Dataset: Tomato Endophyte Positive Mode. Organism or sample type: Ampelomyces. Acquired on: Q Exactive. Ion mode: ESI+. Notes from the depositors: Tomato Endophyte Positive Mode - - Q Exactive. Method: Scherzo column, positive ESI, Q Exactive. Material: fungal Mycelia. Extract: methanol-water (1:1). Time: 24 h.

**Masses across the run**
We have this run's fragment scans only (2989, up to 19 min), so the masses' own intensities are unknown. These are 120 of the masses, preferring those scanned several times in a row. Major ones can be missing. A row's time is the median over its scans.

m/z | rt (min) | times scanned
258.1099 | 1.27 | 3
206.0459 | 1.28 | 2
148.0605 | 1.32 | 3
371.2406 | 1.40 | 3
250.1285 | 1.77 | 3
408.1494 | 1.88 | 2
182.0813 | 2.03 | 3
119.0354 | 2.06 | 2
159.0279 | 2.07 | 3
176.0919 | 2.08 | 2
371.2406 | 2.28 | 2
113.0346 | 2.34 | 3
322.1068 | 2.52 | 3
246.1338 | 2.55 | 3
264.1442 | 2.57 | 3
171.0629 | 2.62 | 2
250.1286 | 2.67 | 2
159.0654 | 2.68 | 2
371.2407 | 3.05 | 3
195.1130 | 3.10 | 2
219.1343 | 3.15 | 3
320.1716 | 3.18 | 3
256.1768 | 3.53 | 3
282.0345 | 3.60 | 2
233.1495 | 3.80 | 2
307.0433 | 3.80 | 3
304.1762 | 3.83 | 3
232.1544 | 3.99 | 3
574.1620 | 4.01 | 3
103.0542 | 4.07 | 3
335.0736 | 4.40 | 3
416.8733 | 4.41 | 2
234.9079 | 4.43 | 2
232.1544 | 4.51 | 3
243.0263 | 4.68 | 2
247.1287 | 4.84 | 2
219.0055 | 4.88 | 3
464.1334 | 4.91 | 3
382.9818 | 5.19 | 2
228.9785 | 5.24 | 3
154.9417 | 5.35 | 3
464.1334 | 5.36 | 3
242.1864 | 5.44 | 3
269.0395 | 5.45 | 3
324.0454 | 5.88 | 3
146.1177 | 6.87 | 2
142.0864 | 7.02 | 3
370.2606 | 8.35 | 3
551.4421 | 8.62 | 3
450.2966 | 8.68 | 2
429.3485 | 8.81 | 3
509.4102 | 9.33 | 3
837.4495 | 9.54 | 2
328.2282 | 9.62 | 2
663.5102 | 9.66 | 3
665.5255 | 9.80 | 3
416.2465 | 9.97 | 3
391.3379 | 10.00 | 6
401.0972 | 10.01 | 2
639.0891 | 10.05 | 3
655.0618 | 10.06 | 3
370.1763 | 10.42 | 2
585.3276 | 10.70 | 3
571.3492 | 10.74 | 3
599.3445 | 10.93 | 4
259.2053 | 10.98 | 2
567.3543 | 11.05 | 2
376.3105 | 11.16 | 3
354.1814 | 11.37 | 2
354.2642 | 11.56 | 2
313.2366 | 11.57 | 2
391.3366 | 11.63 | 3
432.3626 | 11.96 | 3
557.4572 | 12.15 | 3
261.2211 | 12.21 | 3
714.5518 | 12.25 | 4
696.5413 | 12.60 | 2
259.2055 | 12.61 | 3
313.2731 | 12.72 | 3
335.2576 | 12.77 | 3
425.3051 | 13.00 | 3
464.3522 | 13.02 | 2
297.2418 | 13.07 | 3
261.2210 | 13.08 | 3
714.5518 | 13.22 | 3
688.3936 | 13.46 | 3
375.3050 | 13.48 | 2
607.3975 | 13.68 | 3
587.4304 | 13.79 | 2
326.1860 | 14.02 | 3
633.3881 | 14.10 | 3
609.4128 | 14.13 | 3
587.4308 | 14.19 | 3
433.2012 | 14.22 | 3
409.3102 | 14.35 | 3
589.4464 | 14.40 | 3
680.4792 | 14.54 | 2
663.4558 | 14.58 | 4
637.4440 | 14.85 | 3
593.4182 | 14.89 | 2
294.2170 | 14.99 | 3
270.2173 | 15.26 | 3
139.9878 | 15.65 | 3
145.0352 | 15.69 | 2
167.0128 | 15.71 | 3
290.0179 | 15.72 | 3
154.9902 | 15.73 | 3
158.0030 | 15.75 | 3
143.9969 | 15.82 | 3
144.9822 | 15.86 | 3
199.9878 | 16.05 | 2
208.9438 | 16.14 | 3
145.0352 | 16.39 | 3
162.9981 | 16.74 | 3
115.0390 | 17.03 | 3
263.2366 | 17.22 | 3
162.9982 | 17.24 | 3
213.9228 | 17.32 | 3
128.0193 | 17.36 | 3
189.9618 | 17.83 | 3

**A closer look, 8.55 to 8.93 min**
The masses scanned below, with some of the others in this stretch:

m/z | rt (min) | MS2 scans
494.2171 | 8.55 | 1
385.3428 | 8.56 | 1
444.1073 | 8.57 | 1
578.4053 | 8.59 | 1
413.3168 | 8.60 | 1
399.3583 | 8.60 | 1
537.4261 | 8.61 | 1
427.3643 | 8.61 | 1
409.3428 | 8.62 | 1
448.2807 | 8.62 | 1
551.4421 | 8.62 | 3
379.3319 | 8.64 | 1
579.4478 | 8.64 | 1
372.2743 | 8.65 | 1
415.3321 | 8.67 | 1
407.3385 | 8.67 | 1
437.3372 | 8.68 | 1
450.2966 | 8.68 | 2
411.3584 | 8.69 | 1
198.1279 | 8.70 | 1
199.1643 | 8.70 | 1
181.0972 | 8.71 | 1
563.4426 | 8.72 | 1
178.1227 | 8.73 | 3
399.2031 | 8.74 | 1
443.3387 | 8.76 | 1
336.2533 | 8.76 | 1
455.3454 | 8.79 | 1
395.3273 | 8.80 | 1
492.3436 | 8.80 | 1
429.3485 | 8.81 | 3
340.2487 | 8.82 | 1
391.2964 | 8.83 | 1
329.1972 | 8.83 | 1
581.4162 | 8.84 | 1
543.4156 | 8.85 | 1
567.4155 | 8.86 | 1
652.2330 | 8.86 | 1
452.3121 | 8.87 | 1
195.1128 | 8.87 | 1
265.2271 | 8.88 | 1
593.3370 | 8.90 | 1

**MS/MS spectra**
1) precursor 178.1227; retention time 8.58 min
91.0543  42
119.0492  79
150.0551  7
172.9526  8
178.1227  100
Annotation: Ion formula C11H16NO+; adduct and structure open.
Candidates for C11H16NO [M]+, with the chance of each:
  0.12 [(E)-2-(4-hydroxyphenyl)ethenyl]-trimethylazanium, C[N+](C)(C)C=Cc1ccc(O)cc1
  0.10 trimethyl(phenacyl)azanium, C[N+](C)(C)CC(=O)c1ccccc1
  0.06 trimethyl-(4-methylbenzoyl)azanium, Cc1ccc(C(=O)[N+](C)(C)C)cc1
  0.05 (2-formylphenyl)methyl-trimethylazanium, C[N+](C)(C)Cc1ccccc1C=O
  0.67 something else
Peak assignments:
  m/z 178.1227 precursor
  m/z 119.0492 C8H7O+ (C3H9N lost)
  m/z 91.0543 C7H7+ (C4H9NO lost)

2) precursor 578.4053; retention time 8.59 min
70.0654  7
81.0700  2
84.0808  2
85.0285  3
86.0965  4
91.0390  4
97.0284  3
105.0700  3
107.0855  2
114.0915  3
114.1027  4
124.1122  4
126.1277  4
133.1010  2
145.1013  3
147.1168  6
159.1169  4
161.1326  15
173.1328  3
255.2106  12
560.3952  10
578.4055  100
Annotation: Ion formula C33H56NO7+; adduct and structure open. Likely class: Steroids and steroid derivatives.
Peak assignments:
  m/z 578.4055 precursor
  m/z 560.3952 C33H54NO6+ (H2O lost)
  m/z 255.2106 C19H27+
  m/z 173.1328 C13H17+
  m/z 161.1326 C12H17+
  m/z 159.1169 C12H15+
  m/z 147.1168 C11H15+
  m/z 145.1013 C11H13+
  m/z 133.1010 C10H13+
  m/z 126.1277 C8H16N+
  m/z 124.1122 C8H14N+
  m/z 114.0915 C6H12NO+
  m/z 107.0855 C8H11+
  m/z 105.0700 C8H9+
  m/z 97.0284 C5H5O2+
  m/z 91.0390 C3H7O3+
  m/z 86.0965 C5H12N+
  m/z 85.0285 C4H5O2+
  m/z 84.0808 C5H10N+
  m/z 81.0700 C6H9+
  m/z 70.0654 C4H8N+

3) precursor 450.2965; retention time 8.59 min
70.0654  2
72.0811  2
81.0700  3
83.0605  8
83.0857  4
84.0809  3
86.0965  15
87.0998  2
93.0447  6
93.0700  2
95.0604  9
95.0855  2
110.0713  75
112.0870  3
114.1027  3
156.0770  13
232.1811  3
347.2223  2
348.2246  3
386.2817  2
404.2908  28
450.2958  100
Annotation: Best ion formula, uncertain: C24H40N3O5+.
Peak assignments:
  m/z 450.2958 precursor
  m/z 404.2908 C23H38N3O3+ (CH2O2 lost)
  m/z 232.1811 C14H22N3+
  m/z 156.0770 C6H10N3O2+
  m/z 110.0713 C5H8N3+
  m/z 95.0604 C5H7N2+
  m/z 93.0447 C5H5N2+
  m/z 86.0965 C5H12N+
  m/z 84.0809 C5H10N+
  m/z 83.0857 C6H11+
  m/z 83.0605 C4H7N2+
  m/z 81.0700 C6H9+

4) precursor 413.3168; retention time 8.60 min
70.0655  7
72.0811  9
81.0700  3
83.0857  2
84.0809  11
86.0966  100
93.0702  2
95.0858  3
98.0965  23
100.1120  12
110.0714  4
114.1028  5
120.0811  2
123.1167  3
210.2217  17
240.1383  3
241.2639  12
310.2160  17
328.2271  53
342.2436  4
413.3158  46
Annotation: Best ion formula, uncertain: C26H41N2O2+.
Peak assignments:
  m/z 413.3158 precursor
  m/z 328.2271 C21H30NO2+ (C5H11N lost)
  m/z 310.2160 C21H28NO+
  m/z 241.2639 C15H33N2+
  m/z 210.2217 C14H28N+
  m/z 100.1120 C6H14N+
  m/z 98.0965 C6H12N+
  m/z 86.0966 C5H12N+
  m/z 84.0809 C5H10N+
  m/z 72.0811 C4H10N+
  m/z 70.0655 C4H8N+

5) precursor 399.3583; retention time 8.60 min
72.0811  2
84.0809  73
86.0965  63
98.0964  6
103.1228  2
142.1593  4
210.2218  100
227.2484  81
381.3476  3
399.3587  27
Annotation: Likely formula C23H46N2O3 ([M+H]+, ion C23H47N2O3+). Likely class: Carboxylic acids and derivatives.
Peak assignments:
  m/z 399.3587 precursor
  m/z 227.2484 C14H31N2+
  m/z 210.2218 C14H28N+
  m/z 142.1593 C9H20N+
  m/z 98.0964 C6H12N+
  m/z 86.0965 C5H12N+
  m/z 84.0809 C5H10N+

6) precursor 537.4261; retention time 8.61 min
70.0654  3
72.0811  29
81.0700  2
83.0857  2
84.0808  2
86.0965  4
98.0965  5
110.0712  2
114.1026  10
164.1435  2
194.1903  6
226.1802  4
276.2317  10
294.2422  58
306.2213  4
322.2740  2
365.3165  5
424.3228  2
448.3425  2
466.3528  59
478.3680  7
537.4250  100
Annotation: Best ion formula, uncertain: C31H57N2O5+.
Peak assignments:
  m/z 537.4250 precursor
  m/z 466.3528 C27H48NO5+ (C4H9N lost)
  m/z 365.3165 C22H41N2O2+
  m/z 294.2422 C18H32NO2+
  m/z 276.2317 C18H30NO+
  m/z 226.1802 C13H24NO2+
  m/z 194.1903 C13H24N+
  m/z 164.1435 C11H18N+
  m/z 98.0965 C6H12N+
  m/z 86.0965 C5H12N+
  m/z 84.0808 C5H10N+
  m/z 72.0811 C4H10N+
  m/z 70.0654 C4H8N+

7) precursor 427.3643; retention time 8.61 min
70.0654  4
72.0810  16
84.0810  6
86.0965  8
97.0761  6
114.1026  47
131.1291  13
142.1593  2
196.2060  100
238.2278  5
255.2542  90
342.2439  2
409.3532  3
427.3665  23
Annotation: Likely formula C23H46N4O3 ([M+H]+, ion C23H47N4O3+).
Peak assignments:
  m/z 427.3665 precursor
  m/z 255.2542 C14H31N4+
  m/z 238.2278 C14H28N3+
  m/z 196.2060 C13H26N+
  m/z 131.1291 C5H15N4+
  m/z 114.1026 C5H12N3+
  m/z 97.0761 C5H9N2+
  m/z 86.0965 C5H12N+
  m/z 84.0810 C5H10N+
  m/z 72.0810 C4H10N+

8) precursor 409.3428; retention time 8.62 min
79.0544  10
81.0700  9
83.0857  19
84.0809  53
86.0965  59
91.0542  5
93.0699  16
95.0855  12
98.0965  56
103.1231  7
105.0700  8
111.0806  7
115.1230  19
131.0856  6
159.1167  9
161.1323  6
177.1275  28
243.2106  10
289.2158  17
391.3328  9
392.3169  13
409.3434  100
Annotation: Likely formula C24H44N2O3 ([M+H]+, ion C24H45N2O3+).
Peak assignments:
  m/z 409.3434 precursor
  m/z 392.3169 C24H42NO3+ (NH3 lost)
  m/z 391.3328 C24H43N2O2+ (H2O lost)
  m/z 177.1275 C12H17O+
  m/z 161.1323 C12H17+
  m/z 159.1167 C12H15+
  m/z 131.0856 C10H11+
  m/z 115.1230 C6H15N2+
  m/z 111.0806 C7H11O+
  m/z 105.0700 C8H9+
  m/z 103.1231 C5H15N2+
  m/z 98.0965 C6H12N+
  m/z 95.0855 C7H11+
  m/z 93.0699 C7H9+
  m/z 91.0542 C7H7+
  m/z 86.0965 C5H12N+
  m/z 84.0809 C5H10N+
  m/z 83.0857 C6H11+
  m/z 81.0700 C6H9+
  m/z 79.0544 C6H7+

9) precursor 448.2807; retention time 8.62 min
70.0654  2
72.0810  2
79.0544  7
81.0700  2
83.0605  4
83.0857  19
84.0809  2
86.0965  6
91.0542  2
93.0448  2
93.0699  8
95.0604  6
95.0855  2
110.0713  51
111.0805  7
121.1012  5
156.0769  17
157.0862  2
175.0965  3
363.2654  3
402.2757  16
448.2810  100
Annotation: Likely formula C24H37N3O5 ([M+H]+, ion C24H38N3O5+).
Peak assignments:
  m/z 448.2810 precursor
  m/z 402.2757 C23H36N3O3+ (CH2O2 lost)
  m/z 363.2654 C21H35N2O3+ (C3H3NO2 lost)
  m/z 175.0965 C8H15O4+
  m/z 156.0769 C6H10N3O2+
  m/z 121.1012 C9H13+
  m/z 111.0805 C7H11O+
  m/z 110.0713 C5H8N3+
  m/z 95.0604 C5H7N2+
  m/z 93.0699 C7H9+
  m/z 93.0448 C5H5N2+
  m/z 86.0965 C5H12N+
  m/z 83.0857 C6H11+
  m/z 83.0605 C4H7N2+
  m/z 79.0544 C6H7+

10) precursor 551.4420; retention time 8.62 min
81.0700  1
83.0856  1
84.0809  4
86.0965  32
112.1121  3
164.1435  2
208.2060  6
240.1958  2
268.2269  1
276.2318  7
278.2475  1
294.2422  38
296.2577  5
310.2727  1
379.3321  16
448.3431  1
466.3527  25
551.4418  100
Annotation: Best ion formula, uncertain: C32H59N2O5+.
Peak assignments:
  m/z 551.4418 precursor
  m/z 466.3527 C27H48NO5+ (C5H11N lost)
  m/z 379.3321 C23H43N2O2+
  m/z 296.2577 C18H34NO2+
  m/z 294.2422 C18H32NO2+
  m/z 276.2318 C18H30NO+
  m/z 240.1958 C14H26NO2+
  m/z 208.2060 C14H26N+
  m/z 164.1435 C11H18N+
  m/z 112.1121 C7H14N+
  m/z 86.0965 C5H12N+
  m/z 84.0809 C5H10N+

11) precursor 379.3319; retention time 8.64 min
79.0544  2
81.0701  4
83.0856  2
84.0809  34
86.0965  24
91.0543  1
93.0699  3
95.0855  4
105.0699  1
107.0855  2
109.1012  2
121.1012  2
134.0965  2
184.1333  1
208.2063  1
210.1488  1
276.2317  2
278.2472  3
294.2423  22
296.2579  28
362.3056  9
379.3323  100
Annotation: Ion formula C23H43N2O2+; adduct and structure open.
Peak assignments:
  m/z 379.3323 precursor
  m/z 362.3056 C23H40NO2+ (NH3 lost)
  m/z 296.2579 C18H34NO2+ (C5H9N lost)
  m/z 294.2423 C18H32NO2+ (C5H11N lost)
  m/z 278.2472 C18H32NO+
  m/z 276.2317 C18H30NO+
  m/z 134.0965 C9H12N+
  m/z 121.1012 C9H13+
  m/z 109.1012 C8H13+
  m/z 107.0855 C8H11+
  m/z 95.0855 C7H11+
  m/z 93.0699 C7H9+
  m/z 91.0543 C7H7+
  m/z 86.0965 C5H12N+
  m/z 84.0809 C5H10N+
  m/z 83.0856 C6H11+
  m/z 81.0701 C6H9+
  m/z 79.0544 C6H7+

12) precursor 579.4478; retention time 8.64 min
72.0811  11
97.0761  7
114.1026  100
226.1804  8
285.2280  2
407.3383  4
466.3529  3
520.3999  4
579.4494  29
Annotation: Best ion formula, uncertain: C32H59N4O5+.
Peak assignments:
  m/z 579.4494 precursor
  m/z 407.3383 C23H43N4O2+
  m/z 226.1804 C13H24NO2+
  m/z 114.1026 C5H12N3+
  m/z 97.0761 C5H9N2+
  m/z 72.0811 C4H10N+

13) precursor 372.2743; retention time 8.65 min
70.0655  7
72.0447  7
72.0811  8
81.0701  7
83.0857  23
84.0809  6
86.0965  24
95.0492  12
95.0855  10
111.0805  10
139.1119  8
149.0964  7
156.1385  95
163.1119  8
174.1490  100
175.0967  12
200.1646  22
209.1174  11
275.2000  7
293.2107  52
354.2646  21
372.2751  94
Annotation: Best ion formula, uncertain: C20H38NO5+. This scan alone may not settle the call.
Peak assignments:
  m/z 372.2751 precursor
  m/z 354.2646 C20H36NO4+ (H2O lost)
  m/z 293.2107 C18H29O3+
  m/z 275.2000 C18H27O2+
  m/z 200.1646 C11H22NO2+
  m/z 175.0967 C8H15O4+
  m/z 174.1490 C9H20NO2+
  m/z 163.1119 C11H15O+
  m/z 156.1385 C9H18NO+
  m/z 149.0964 C10H13O+
  m/z 139.1119 C9H15O+
  m/z 111.0805 C7H11O+
  m/z 95.0855 C7H11+
  m/z 95.0492 C6H7O+
  m/z 86.0965 C5H12N+
  m/z 84.0809 C5H10N+
  m/z 83.0857 C6H11+
  m/z 81.0701 C6H9+
  m/z 72.0811 C4H10N+
  m/z 72.0447 C3H6NO+
  m/z 70.0655 C4H8N+

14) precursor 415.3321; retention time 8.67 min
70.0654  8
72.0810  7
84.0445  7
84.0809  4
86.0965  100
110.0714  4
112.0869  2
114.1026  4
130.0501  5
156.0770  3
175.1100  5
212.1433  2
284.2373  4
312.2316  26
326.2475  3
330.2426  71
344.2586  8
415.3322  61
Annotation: Ion formula C26H43N2O2+; adduct and structure open.
Peak assignments:
  m/z 415.3322 precursor
  m/z 344.2586 C22H34NO2+ (C4H9N lost)
  m/z 330.2426 C21H32NO2+ (C5H11N lost)
  m/z 312.2316 C21H30NO+
  m/z 284.2373 C20H30N+
  m/z 86.0965 C5H12N+
  m/z 84.0809 C5H10N+
  m/z 84.0445 C4H6NO+
  m/z 72.0810 C4H10N+
  m/z 70.0654 C4H8N+

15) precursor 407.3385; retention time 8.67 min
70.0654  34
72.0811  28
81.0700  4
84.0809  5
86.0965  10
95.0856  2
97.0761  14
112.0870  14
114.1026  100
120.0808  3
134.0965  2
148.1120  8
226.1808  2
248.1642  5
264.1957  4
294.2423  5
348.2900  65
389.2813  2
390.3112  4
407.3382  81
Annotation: Likely formula C23H42N4O2 ([M+H]+, ion C23H43N4O2+).
Peak assignments:
  m/z 407.3382 precursor
  m/z 390.3112 C23H40N3O2+ (NH3 lost)
  m/z 348.2900 C22H38NO2+ (CH5N3 lost)
  m/z 294.2423 C18H32NO2+
  m/z 264.1957 C16H26NO2+
  m/z 248.1642 C15H22NO2+
  m/z 148.1120 C10H14N+
  m/z 114.1026 C5H12N3+
  m/z 112.0870 C5H10N3+
  m/z 97.0761 C5H9N2+
  m/z 86.0965 C5H12N+
  m/z 84.0809 C5H10N+
  m/z 81.0700 C6H9+
  m/z 72.0811 C4H10N+
  m/z 70.0654 C4H8N+

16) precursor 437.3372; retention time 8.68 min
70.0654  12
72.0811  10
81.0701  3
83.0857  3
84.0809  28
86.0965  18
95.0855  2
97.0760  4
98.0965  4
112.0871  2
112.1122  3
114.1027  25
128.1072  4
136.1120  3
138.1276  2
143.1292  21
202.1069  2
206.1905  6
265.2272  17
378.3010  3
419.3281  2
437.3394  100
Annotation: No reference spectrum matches. No formula scored well. Low-mass fragments fit 143.1292 C6H15N4+, 138.1276 C9H16N+, 136.1120 C9H14N+, 128.1072 C7H14NO+, 114.1027 C5H12N3+, 112.1122 C7H14N+, 112.0871 C5H10N3+, 98.0965 C6H12N+, 97.0760 C5H9N2+, 95.0855 C7H11+, 86.0965 C5H12N+, 84.0809 C5H10N+, 83.0857 C6H11+, 81.0701 C6H9+, 72.0811 C4H10N+, 70.0654 C4H8N+.

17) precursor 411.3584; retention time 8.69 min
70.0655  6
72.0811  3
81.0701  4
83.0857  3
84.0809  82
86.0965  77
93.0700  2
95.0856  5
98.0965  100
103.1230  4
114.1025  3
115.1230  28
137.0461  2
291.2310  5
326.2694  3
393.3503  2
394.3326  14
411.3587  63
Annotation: Likely formula C24H46N2O3 ([M+H]+, ion C24H47N2O3+).
Peak assignments:
  m/z 411.3587 precursor
  m/z 394.3326 C24H44NO3+ (NH3 lost)
  m/z 115.1230 C6H15N2+
  m/z 103.1230 C5H15N2+
  m/z 98.0965 C6H12N+
  m/z 95.0856 C7H11+
  m/z 86.0965 C5H12N+
  m/z 84.0809 C5H10N+
  m/z 70.0655 C4H8N+

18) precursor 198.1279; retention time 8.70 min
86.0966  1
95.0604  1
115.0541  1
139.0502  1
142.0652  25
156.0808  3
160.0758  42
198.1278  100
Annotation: Ion formula C14H16N+; adduct and structure open.

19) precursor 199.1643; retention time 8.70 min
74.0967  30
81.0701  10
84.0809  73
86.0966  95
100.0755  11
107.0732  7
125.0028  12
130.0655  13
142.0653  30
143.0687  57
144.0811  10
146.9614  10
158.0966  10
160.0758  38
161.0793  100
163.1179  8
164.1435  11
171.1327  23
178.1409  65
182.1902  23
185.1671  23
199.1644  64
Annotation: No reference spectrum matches. No formula scored well. Neutral losses: C2H4 to 171.1327.

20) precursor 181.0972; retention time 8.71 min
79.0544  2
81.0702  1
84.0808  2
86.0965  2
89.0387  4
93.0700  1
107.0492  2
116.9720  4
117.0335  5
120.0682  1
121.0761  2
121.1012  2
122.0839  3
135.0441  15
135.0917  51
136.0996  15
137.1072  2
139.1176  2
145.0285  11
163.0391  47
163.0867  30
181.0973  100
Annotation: Ion formula C9H13N2O2+; adduct and structure open.
Peak assignments:
  m/z 181.0973 precursor
  m/z 163.0867 C9H11N2O+ (H2O lost)
  m/z 137.1072 C8H13N2+ (CO2 lost)
  m/z 136.0996 C8H12N2+•
  m/z 135.0917 C8H11N2+ (CH2O2 lost)
  m/z 135.0441 C8H7O2+ (CH6N2 lost)
  m/z 117.0335 C8H5O+
  m/z 107.0492 C7H7O+ (C2H6N2O lost)
  m/z 89.0387 C7H5+ (C2H8N2O2 lost)

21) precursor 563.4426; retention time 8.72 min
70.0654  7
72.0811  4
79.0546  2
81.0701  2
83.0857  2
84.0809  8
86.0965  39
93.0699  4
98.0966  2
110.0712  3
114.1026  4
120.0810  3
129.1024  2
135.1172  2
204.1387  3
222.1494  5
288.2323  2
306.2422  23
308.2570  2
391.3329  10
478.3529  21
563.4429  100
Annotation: Best ion formula, uncertain: C33H59N2O5+.
Peak assignments:
  m/z 563.4429 precursor
  m/z 478.3529 C28H48NO5+ (C5H11N lost)
  m/z 391.3329 C24H43N2O2+
  m/z 306.2422 C19H32NO2+
  m/z 288.2323 C19H30NO+
  m/z 222.1494 C13H20NO2+
  m/z 204.1387 C13H18NO+
  m/z 135.1172 C10H15+
  m/z 129.1024 C6H13N2O+
  m/z 120.0810 C8H10N+
  m/z 98.0966 C6H12N+
  m/z 93.0699 C7H9+
  m/z 86.0965 C5H12N+
  m/z 84.0809 C5H10N+
  m/z 83.0857 C6H11+
  m/z 81.0701 C6H9+
  m/z 79.0546 C6H7+
  m/z 72.0811 C4H10N+
  m/z 70.0654 C4H8N+

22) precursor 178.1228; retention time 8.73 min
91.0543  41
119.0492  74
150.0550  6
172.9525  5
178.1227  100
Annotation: Ion formula C11H16NO+; adduct and structure open.
Candidates for C11H16NO [M]+, with the chance of each:
  0.12 [(E)-2-(4-hydroxyphenyl)ethenyl]-trimethylazanium, C[N+](C)(C)C=Cc1ccc(O)cc1
  0.10 trimethyl(phenacyl)azanium, C[N+](C)(C)CC(=O)c1ccccc1
  0.06 trimethyl-(4-methylbenzoyl)azanium, Cc1ccc(C(=O)[N+](C)(C)C)cc1
  0.05 (2-formylphenyl)methyl-trimethylazanium, C[N+](C)(C)Cc1ccccc1C=O
  0.67 something else
Peak assignments:
  m/z 178.1227 precursor
  m/z 119.0492 C8H7O+ (C3H9N lost)
  m/z 91.0543 C7H7+ (C4H9NO lost)

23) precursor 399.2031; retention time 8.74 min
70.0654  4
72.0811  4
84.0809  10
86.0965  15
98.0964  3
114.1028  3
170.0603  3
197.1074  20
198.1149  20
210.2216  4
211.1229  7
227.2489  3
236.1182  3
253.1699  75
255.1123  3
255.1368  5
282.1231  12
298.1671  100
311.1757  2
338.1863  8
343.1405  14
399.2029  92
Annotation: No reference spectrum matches. Ranked ion formulas (unconfirmed): C21H27N4O4+ 0.50. Neutral losses: C4H8 to 343.1405. Low-mass fragments fit 86.0965 C5H12N+, 84.0809 C5H10N+.

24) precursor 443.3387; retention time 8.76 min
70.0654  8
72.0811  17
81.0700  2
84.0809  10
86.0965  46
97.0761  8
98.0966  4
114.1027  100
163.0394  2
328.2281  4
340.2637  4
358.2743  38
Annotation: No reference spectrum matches. Ranked ion formulas (unconfirmed): C26H43N4O2+ 0.56. The first would be C26H42N4O2 as [M+H]+. Under C26H43N4O2+: peaks explained: 358.2743 C23H36NO2+, 340.2637 C23H34NO+, 114.1027 C5H12N3+, 97.0761 C5H9N2+, 86.0965 C5H12N+, 84.0809 C5H10N+, 72.0811 C4H10N+, 70.0654 C4H8N+.

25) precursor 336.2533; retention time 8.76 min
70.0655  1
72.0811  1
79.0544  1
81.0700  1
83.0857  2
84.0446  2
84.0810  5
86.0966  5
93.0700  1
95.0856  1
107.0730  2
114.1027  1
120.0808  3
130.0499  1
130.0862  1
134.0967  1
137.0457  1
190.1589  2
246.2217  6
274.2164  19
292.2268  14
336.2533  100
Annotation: Ion formula C20H34NO3+; adduct and structure open.
Peak assignments:
  m/z 336.2533 precursor
  m/z 292.2268 C18H30NO2+ (C2H4O lost)
  m/z 274.2164 C18H28NO+ (C2H6O2 lost)
  m/z 246.2217 C17H28N+ (C3H6O3 lost)
  m/z 190.1589 C13H20N+
  m/z 134.0967 C9H12N+
  m/z 130.0499 C5H8NO3+
  m/z 120.0808 C8H10N+
  m/z 95.0856 C7H11+
  m/z 93.0700 C7H9+
  m/z 86.0966 C5H12N+
  m/z 84.0810 C5H10N+
  m/z 84.0446 C4H6NO+
  m/z 83.0857 C6H11+
  m/z 81.0700 C6H9+
  m/z 79.0544 C6H7+
  m/z 72.0811 C4H10N+
  m/z 70.0655 C4H8N+

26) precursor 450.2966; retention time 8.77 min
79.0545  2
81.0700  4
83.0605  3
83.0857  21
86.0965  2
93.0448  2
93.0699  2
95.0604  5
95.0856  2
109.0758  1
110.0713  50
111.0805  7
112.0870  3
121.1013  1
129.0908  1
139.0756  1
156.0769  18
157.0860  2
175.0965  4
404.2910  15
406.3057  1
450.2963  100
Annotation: Likely formula C24H39N3O5 ([M+H]+, ion C24H40N3O5+). Likely class: Carboxylic acids and derivatives.
Peak assignments:
  m/z 450.2963 precursor
  m/z 404.2910 C23H38N3O3+ (CH2O2 lost)
  m/z 175.0965 C8H15O4+
  m/z 156.0769 C6H10N3O2+
  m/z 112.0870 C5H10N3+
  m/z 111.0805 C7H11O+
  m/z 110.0713 C5H8N3+
  m/z 95.0856 C7H11+
  m/z 95.0604 C5H7N2+
  m/z 93.0699 C7H9+
  m/z 93.0448 C5H5N2+
  m/z 83.0857 C6H11+
  m/z 83.0605 C4H7N2+
  m/z 81.0700 C6H9+

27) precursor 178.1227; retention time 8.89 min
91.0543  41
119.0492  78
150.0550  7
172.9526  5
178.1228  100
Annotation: Ion formula C11H16NO+; adduct and structure open.
Candidates for C11H16NO [M]+, with the chance of each:
  0.12 [(E)-2-(4-hydroxyphenyl)ethenyl]-trimethylazanium, C[N+](C)(C)C=Cc1ccc(O)cc1
  0.10 trimethyl(phenacyl)azanium, C[N+](C)(C)CC(=O)c1ccccc1
  0.06 trimethyl-(4-methylbenzoyl)azanium, Cc1ccc(C(=O)[N+](C)(C)C)cc1
  0.05 (2-formylphenyl)methyl-trimethylazanium, C[N+](C)(C)Cc1ccccc1C=O
  0.67 something else
Peak assignments:
  m/z 178.1228 precursor
  m/z 119.0492 C8H7O+ (C3H9N lost)
  m/z 91.0543 C7H7+ (C4H9NO lost)

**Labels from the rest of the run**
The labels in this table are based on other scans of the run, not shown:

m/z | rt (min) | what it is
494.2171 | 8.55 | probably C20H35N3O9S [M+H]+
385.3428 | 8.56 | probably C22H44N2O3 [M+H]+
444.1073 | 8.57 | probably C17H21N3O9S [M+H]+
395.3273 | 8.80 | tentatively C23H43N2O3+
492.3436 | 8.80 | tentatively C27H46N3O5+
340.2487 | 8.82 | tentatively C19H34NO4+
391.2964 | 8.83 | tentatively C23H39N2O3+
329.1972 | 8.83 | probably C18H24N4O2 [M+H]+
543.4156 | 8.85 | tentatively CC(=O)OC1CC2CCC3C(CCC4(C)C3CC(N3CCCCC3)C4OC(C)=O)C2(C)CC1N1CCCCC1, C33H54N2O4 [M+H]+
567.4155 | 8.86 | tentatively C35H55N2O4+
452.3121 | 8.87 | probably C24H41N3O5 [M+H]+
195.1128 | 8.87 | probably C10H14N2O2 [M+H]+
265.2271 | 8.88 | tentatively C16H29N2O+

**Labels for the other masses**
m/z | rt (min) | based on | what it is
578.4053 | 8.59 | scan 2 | C33H56NO7+
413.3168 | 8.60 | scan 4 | tentatively C26H41N2O2+
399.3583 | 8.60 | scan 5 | probably C23H46N2O3 [M+H]+
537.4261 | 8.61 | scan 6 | tentatively C31H57N2O5+
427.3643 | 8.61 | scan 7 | probably C23H46N4O3 [M+H]+
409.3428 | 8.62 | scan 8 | probably C24H44N2O3 [M+H]+
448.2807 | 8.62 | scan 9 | probably C24H37N3O5 [M+H]+
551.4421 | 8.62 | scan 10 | tentatively C32H59N2O5+
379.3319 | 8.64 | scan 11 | C23H43N2O2+
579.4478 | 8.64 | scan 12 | tentatively C32H59N4O5+
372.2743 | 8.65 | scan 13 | tentatively C20H38NO5+
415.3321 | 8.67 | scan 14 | C26H43N2O2+
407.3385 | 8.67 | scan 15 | probably C23H42N4O2 [M+H]+
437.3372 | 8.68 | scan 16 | unlabelled
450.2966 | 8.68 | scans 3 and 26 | probably C24H39N3O5 [M+H]+
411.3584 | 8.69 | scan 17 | probably C24H46N2O3 [M+H]+
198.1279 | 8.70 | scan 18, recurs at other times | probably C14H16N+ (perhaps background, or a peak's tail)
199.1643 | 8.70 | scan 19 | unlabelled
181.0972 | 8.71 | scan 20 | C9H13N2O2+
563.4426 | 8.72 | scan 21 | tentatively C33H59N2O5+
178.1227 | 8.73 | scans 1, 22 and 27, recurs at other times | C11H16NO+ (perhaps background, or a peak's tail)
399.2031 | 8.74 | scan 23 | unlabelled
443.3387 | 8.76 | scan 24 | unlabelled
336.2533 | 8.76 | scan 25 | C20H34NO3+
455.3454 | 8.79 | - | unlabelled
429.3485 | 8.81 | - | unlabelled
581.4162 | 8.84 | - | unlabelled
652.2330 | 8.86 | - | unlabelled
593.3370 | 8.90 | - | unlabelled